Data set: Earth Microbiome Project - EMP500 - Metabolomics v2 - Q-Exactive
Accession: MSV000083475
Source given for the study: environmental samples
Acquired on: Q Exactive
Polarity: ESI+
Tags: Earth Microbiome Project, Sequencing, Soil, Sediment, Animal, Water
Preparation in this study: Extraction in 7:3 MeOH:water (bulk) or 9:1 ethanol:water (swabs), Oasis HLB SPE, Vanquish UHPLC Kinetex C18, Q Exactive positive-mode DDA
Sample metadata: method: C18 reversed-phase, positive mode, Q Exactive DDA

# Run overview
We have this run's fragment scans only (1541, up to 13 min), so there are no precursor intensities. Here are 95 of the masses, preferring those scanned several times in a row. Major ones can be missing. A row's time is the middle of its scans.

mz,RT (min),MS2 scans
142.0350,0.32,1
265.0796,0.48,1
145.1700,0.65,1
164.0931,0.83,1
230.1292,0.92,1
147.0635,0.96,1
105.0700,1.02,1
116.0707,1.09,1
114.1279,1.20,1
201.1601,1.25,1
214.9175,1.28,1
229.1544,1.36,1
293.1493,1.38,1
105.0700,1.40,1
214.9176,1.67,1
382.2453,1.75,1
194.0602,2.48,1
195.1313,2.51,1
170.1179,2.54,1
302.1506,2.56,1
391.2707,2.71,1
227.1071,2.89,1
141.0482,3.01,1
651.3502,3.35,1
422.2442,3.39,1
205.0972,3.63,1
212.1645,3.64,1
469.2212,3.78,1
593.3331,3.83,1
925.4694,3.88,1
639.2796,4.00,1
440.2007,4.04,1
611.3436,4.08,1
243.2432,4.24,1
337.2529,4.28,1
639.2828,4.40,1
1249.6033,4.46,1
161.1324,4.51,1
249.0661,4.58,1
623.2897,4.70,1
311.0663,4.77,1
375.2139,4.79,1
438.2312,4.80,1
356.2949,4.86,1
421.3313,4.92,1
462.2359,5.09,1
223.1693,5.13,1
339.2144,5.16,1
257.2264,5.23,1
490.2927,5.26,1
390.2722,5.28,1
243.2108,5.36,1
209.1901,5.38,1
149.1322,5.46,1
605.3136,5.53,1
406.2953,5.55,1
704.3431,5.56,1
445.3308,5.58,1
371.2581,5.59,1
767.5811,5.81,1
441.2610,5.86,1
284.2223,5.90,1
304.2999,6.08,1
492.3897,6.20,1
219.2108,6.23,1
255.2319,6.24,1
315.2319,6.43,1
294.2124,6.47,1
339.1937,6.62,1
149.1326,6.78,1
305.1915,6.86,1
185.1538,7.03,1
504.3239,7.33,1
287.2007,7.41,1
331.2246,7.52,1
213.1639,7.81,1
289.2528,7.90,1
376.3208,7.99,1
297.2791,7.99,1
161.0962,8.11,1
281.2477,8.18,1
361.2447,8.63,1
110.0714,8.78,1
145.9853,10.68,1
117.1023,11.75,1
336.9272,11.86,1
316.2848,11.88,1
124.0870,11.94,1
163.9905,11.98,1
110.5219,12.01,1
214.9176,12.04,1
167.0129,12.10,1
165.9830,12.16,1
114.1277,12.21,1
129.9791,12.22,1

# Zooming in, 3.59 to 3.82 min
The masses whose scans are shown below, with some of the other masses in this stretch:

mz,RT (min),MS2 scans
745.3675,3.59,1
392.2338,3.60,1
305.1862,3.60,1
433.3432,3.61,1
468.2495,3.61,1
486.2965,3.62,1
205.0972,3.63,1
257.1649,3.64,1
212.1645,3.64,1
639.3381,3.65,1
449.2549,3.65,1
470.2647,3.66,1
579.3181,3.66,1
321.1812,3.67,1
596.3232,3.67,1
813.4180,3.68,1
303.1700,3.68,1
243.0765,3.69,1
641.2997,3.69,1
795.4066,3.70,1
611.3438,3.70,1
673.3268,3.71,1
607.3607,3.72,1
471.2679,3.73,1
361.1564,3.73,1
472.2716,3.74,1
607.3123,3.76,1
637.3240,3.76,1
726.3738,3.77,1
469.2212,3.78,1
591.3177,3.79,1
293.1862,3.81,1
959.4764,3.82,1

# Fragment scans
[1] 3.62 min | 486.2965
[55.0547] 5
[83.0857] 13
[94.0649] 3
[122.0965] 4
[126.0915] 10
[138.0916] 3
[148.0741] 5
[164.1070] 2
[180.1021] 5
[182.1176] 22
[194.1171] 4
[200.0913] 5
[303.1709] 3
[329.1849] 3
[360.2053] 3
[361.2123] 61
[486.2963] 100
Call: Likely formula C27H39N3O5 ([M+H]+, ion C27H40N3O5+). (p = 0.78).
Assigned peaks:
m/z 55.0547 C4H7+
m/z 83.0857 C6H11+
m/z 94.0649 C6H8N+
m/z 122.0965 C8H12N+
m/z 126.0915 C7H12NO+
m/z 138.0916 C8H12NO+
m/z 164.1070 C10H14NO+
m/z 180.1021 C10H14NO2+
m/z 182.1176 C10H16NO2+
m/z 194.1171 C11H16NO2+
m/z 200.0913 C9H14NO4+
m/z 303.1709 C17H23N2O3+
m/z 361.2123 C20H29N2O4+
m/z 486.2963 precursor

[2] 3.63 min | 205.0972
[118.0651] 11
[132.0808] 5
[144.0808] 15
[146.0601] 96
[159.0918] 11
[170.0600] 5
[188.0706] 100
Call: [M+H]+, C11H12N2O2, NC(Cc1c[nH]c2ccccc12)C(=O)O, Tryptophan [level 2] The spectrum does not separate it from O=C(O)CNCc1c[nH]c2ccccc12.
Assigned peaks:
m/z 118.0651 C8H8N+ (loss of C3H5NO2)
m/z 132.0808 C9H10N+ (loss of C2H3NO2)
m/z 144.0808 C10H10N+ (loss of CH3NO2)
m/z 146.0601 C9H8NO+ (loss of C2H5NO)
m/z 159.0918 C10H11N2+ (loss of CH2O2)
m/z 170.0600 C11H8NO+ (loss of H2O + NH3)
m/z 188.0706 C11H10NO2+ (loss of NH3)

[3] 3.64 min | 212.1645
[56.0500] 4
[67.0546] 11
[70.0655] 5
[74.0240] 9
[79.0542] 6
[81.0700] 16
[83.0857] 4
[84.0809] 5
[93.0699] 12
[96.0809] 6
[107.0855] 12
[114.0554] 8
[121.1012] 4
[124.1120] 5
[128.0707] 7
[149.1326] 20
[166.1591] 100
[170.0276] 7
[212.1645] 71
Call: The ion is C12H22NO2+. (p = 0.99).
Assigned peaks:
m/z 56.0500 C3H6N+
m/z 67.0546 C5H7+
m/z 70.0655 C4H8N+
m/z 74.0240 C2H4NO2+
m/z 79.0542 C6H7+
m/z 81.0700 C6H9+
m/z 83.0857 C6H11+
m/z 84.0809 C5H10N+
m/z 93.0699 C7H9+
m/z 96.0809 C6H10N+
m/z 107.0855 C8H11+
m/z 114.0554 C5H8NO2+ (loss of C7H14)
m/z 121.1012 C9H13+ (loss of C3H9NO2)
m/z 124.1120 C8H14N+ (loss of C4H8O2)
m/z 128.0707 C6H10NO2+ (loss of C6H12)
m/z 149.1326 C11H17+ (loss of CH5NO2)
m/z 166.1591 C11H20N+ (loss of CH2O2)
m/z 212.1645 precursor

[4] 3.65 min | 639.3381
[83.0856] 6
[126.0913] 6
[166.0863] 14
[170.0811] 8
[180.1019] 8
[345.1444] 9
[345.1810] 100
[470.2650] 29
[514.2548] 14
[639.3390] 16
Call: Likely formula C34H46N4O8 ([M+H]+, ion C34H47N4O8+). (p = 0.89). Class: Tetrapyrroles and derivatives.
Assigned peaks:
m/z 83.0856 C6H11+
m/z 126.0913 C7H12NO+
m/z 166.0863 C9H12NO2+
m/z 170.0811 C8H12NO3+
m/z 180.1019 C10H14NO2+
m/z 345.1444 C18H21N2O5+
m/z 345.1810 C19H25N2O4+
m/z 470.2650 C26H36N3O5+
m/z 514.2548 C27H36N3O7+
m/z 639.3390 precursor

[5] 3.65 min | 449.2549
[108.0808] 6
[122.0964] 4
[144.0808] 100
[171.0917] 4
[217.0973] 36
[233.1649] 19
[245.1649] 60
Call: Ranked ion formulas (unconfirmed): C26H33N4O3+, score 0.84. If right, neutral C26H32N4O3, [M+H]+. If C26H33N4O3+: fragment formulas: 245.1649 C15H21N2O+, 233.1649 C14H21N2O+, 217.0973 C12H13N2O2+, 171.0917 C11H11N2+, 144.0808 C10H10N+, 122.0964 C8H12N+, 108.0808 C7H10N+. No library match.

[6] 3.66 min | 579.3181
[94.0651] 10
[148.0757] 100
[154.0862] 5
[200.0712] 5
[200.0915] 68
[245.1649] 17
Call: Small ions: 154.0862 C8H12NO2+, 94.0651 C6H8N+. Ranked ion formulas (unconfirmed): C32H43N4O6+, score 0.36. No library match.

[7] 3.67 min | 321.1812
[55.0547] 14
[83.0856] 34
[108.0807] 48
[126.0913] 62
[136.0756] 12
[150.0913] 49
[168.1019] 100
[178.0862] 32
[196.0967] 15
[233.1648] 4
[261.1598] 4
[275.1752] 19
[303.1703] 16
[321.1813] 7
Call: The ion is C17H25N2O4+. (p = 1.00).
Assigned peaks:
m/z 55.0547 C4H7+
m/z 83.0856 C6H11+
m/z 108.0807 C7H10N+
m/z 126.0913 C7H12NO+
m/z 136.0756 C8H10NO+
m/z 150.0913 C9H12NO+
m/z 168.1019 C9H14NO2+
m/z 178.0862 C10H12NO2+
m/z 196.0967 C10H14NO3+
m/z 233.1648 C14H21N2O+ (loss of C3H4O3)
m/z 261.1598 C15H21N2O2+ (loss of C2H4O2)
m/z 275.1752 C16H23N2O2+ (loss of CH2O2)
m/z 303.1703 C17H23N2O3+ (loss of H2O)
m/z 321.1813 precursor

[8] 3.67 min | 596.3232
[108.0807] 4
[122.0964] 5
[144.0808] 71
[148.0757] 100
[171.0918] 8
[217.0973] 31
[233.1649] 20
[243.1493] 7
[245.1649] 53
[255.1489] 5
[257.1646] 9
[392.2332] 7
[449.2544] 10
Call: Small ions: 171.0918 C11H11N2+, 144.0808 C10H10N+. Ranked ion formulas (unconfirmed): C35H42N5O4+, score 0.21. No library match.

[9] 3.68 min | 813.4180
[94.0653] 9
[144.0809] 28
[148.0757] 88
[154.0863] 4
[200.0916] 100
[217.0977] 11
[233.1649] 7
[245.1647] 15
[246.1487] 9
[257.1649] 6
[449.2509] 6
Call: Small ions: 144.0809 C10H10N+, 94.0653 C6H8N+. Formula: undetermined. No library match.

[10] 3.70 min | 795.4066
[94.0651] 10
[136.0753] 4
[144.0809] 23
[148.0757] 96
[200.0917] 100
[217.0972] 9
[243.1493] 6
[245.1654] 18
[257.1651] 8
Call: Small ions: 144.0809 C10H10N+, 94.0651 C6H8N+. Formula: undetermined. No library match.

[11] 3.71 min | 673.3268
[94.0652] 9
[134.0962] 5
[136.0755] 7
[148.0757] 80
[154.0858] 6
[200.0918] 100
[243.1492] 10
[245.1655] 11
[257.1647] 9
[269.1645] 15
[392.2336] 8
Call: Small ions: 136.0755 C8H10NO+, 94.0652 C6H8N+. Formula: undetermined. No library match.

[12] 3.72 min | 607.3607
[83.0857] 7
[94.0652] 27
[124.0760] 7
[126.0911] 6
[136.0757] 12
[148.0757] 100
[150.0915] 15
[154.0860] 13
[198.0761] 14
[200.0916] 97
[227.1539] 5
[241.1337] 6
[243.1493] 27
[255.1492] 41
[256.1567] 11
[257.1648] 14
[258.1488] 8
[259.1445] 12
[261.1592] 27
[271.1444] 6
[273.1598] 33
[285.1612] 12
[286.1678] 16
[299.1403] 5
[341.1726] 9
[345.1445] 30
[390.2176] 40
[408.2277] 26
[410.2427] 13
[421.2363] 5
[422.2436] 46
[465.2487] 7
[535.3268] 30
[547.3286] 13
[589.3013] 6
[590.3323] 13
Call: Small ions: 154.0860 C8H12NO2+, 150.0915 C9H12NO+, 136.0757 C8H10NO+, 126.0911 C7H12NO+, 124.0760 C7H10NO+, 94.0652 C6H8N+, 83.0857 C6H11+. Formula: undetermined. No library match.

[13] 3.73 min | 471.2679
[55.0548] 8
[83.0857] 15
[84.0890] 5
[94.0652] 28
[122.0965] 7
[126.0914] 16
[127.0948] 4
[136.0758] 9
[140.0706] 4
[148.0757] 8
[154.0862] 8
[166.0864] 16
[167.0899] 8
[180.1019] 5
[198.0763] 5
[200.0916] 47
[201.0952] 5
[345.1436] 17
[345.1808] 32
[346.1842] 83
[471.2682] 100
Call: Small ions: 166.0864 C9H12NO2+, 154.0862 C8H12NO2+, 140.0706 C7H10NO2+, 136.0758 C8H10NO+, 126.0914 C7H12NO+, 122.0965 C8H12N+, 94.0652 C6H8N+, 83.0857 C6H11+. Ranked ion formulas (unconfirmed): C21H40N2NaO8+, score 0.22. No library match.

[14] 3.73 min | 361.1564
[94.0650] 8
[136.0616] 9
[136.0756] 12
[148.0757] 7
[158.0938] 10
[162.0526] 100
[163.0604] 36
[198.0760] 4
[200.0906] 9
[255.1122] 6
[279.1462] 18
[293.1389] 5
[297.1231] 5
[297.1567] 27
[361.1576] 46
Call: Small ions: 136.0756 C8H10NO+, 136.0616 C5H6N5+, 94.0650 C6H8N+. Formula: undetermined. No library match.

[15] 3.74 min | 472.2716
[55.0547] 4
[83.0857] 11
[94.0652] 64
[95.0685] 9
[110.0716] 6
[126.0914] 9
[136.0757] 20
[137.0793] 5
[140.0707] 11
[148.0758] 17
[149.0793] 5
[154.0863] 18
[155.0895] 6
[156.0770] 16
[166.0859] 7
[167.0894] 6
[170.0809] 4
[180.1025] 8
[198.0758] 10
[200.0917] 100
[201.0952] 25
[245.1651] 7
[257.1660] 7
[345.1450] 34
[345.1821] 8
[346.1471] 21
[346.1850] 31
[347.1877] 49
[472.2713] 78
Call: Small ions: 156.0770 C6H10N3O2+, 154.0863 C8H12NO2+, 140.0707 C7H10NO2+, 136.0757 C8H10NO+, 126.0914 C7H12NO+, 110.0716 C5H8N3+, 94.0652 C6H8N+, 83.0857 C6H11+. Commonly read as 136.0757 (tyrosine immonium), though other structures fit. Formula: undetermined. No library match.

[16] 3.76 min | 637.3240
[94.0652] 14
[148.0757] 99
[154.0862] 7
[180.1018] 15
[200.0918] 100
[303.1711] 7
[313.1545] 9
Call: Small ions: 154.0862 C8H12NO2+, 94.0652 C6H8N+. Ranked ion formulas (unconfirmed): C34H45N4O8+, score 0.09. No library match.

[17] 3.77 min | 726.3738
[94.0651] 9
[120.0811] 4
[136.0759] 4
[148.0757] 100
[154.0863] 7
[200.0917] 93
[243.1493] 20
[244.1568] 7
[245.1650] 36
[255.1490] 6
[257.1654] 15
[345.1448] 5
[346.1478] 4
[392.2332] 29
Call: Small ions: 154.0863 C8H12NO2+, 94.0651 C6H8N+. Formula: undetermined. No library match.

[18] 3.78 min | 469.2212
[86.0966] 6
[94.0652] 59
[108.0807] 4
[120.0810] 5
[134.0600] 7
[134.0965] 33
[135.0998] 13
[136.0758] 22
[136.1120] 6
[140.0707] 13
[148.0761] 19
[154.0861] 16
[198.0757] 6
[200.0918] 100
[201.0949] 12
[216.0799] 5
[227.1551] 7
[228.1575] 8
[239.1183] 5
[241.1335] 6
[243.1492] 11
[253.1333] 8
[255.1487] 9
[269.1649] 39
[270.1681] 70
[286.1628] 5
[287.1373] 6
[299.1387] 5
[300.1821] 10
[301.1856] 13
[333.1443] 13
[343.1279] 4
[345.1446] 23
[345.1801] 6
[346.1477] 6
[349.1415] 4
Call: Small ions: 154.0861 C8H12NO2+, 140.0707 C7H10NO2+, 136.1120 C9H14N+, 136.0758 C8H10NO+, 134.0965 C9H12N+, 120.0810 C8H10N+, 94.0652 C6H8N+, 86.0966 C5H12N+. Commonly read as 136.0758 (tyrosine immonium), though other structures fit. Formula: undetermined. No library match.

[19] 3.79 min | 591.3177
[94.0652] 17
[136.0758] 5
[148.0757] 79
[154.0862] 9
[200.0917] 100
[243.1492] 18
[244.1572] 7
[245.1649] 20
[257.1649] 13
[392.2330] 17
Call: Likely formula C33H42N4O6 ([M+H]+, ion C33H43N4O6+). (p = 0.71). Class: Tetrapyrroles and derivatives.
Assigned peaks:
m/z 94.0652 C6H8N+
m/z 136.0758 C8H10NO+
m/z 148.0757 C9H10NO+
m/z 154.0862 C8H12NO2+
m/z 200.0917 C9H14NO4+
m/z 243.1492 C15H19N2O+
m/z 245.1649 C15H21N2O+
m/z 257.1649 C16H21N2O+
m/z 392.2330 C24H30N3O2+

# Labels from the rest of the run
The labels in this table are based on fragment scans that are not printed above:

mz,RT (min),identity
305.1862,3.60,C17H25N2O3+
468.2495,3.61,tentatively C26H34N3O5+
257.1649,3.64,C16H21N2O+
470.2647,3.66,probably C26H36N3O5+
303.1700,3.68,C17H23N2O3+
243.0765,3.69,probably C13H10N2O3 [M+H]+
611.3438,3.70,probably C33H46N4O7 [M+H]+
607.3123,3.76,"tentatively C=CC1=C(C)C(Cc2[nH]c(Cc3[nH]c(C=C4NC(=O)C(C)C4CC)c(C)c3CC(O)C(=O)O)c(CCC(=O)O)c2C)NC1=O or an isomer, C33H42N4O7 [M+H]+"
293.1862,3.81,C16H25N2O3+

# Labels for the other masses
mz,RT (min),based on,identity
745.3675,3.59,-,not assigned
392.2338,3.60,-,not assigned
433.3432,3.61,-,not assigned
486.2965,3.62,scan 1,probably C27H39N3O5 [M+H]+
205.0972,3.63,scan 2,"putatively Tryptophan or an isomer, C11H12N2O2 [M+H]+"
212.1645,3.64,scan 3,C12H22NO2+
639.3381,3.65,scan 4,probably C34H46N4O8 [M+H]+
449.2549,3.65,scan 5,not assigned
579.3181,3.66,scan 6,not assigned
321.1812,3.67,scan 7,C17H25N2O4+
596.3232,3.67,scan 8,not assigned
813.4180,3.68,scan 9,not assigned
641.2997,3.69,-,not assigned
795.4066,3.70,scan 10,not assigned
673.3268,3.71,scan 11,not assigned
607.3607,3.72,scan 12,not assigned
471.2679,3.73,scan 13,not assigned
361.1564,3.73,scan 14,not assigned
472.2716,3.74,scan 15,not assigned
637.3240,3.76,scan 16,not assigned
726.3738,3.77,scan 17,not assigned
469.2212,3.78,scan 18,not assigned
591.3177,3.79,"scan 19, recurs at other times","probably C33H42N4O6 [M+H]+ (perhaps background, or a peak's tail)"
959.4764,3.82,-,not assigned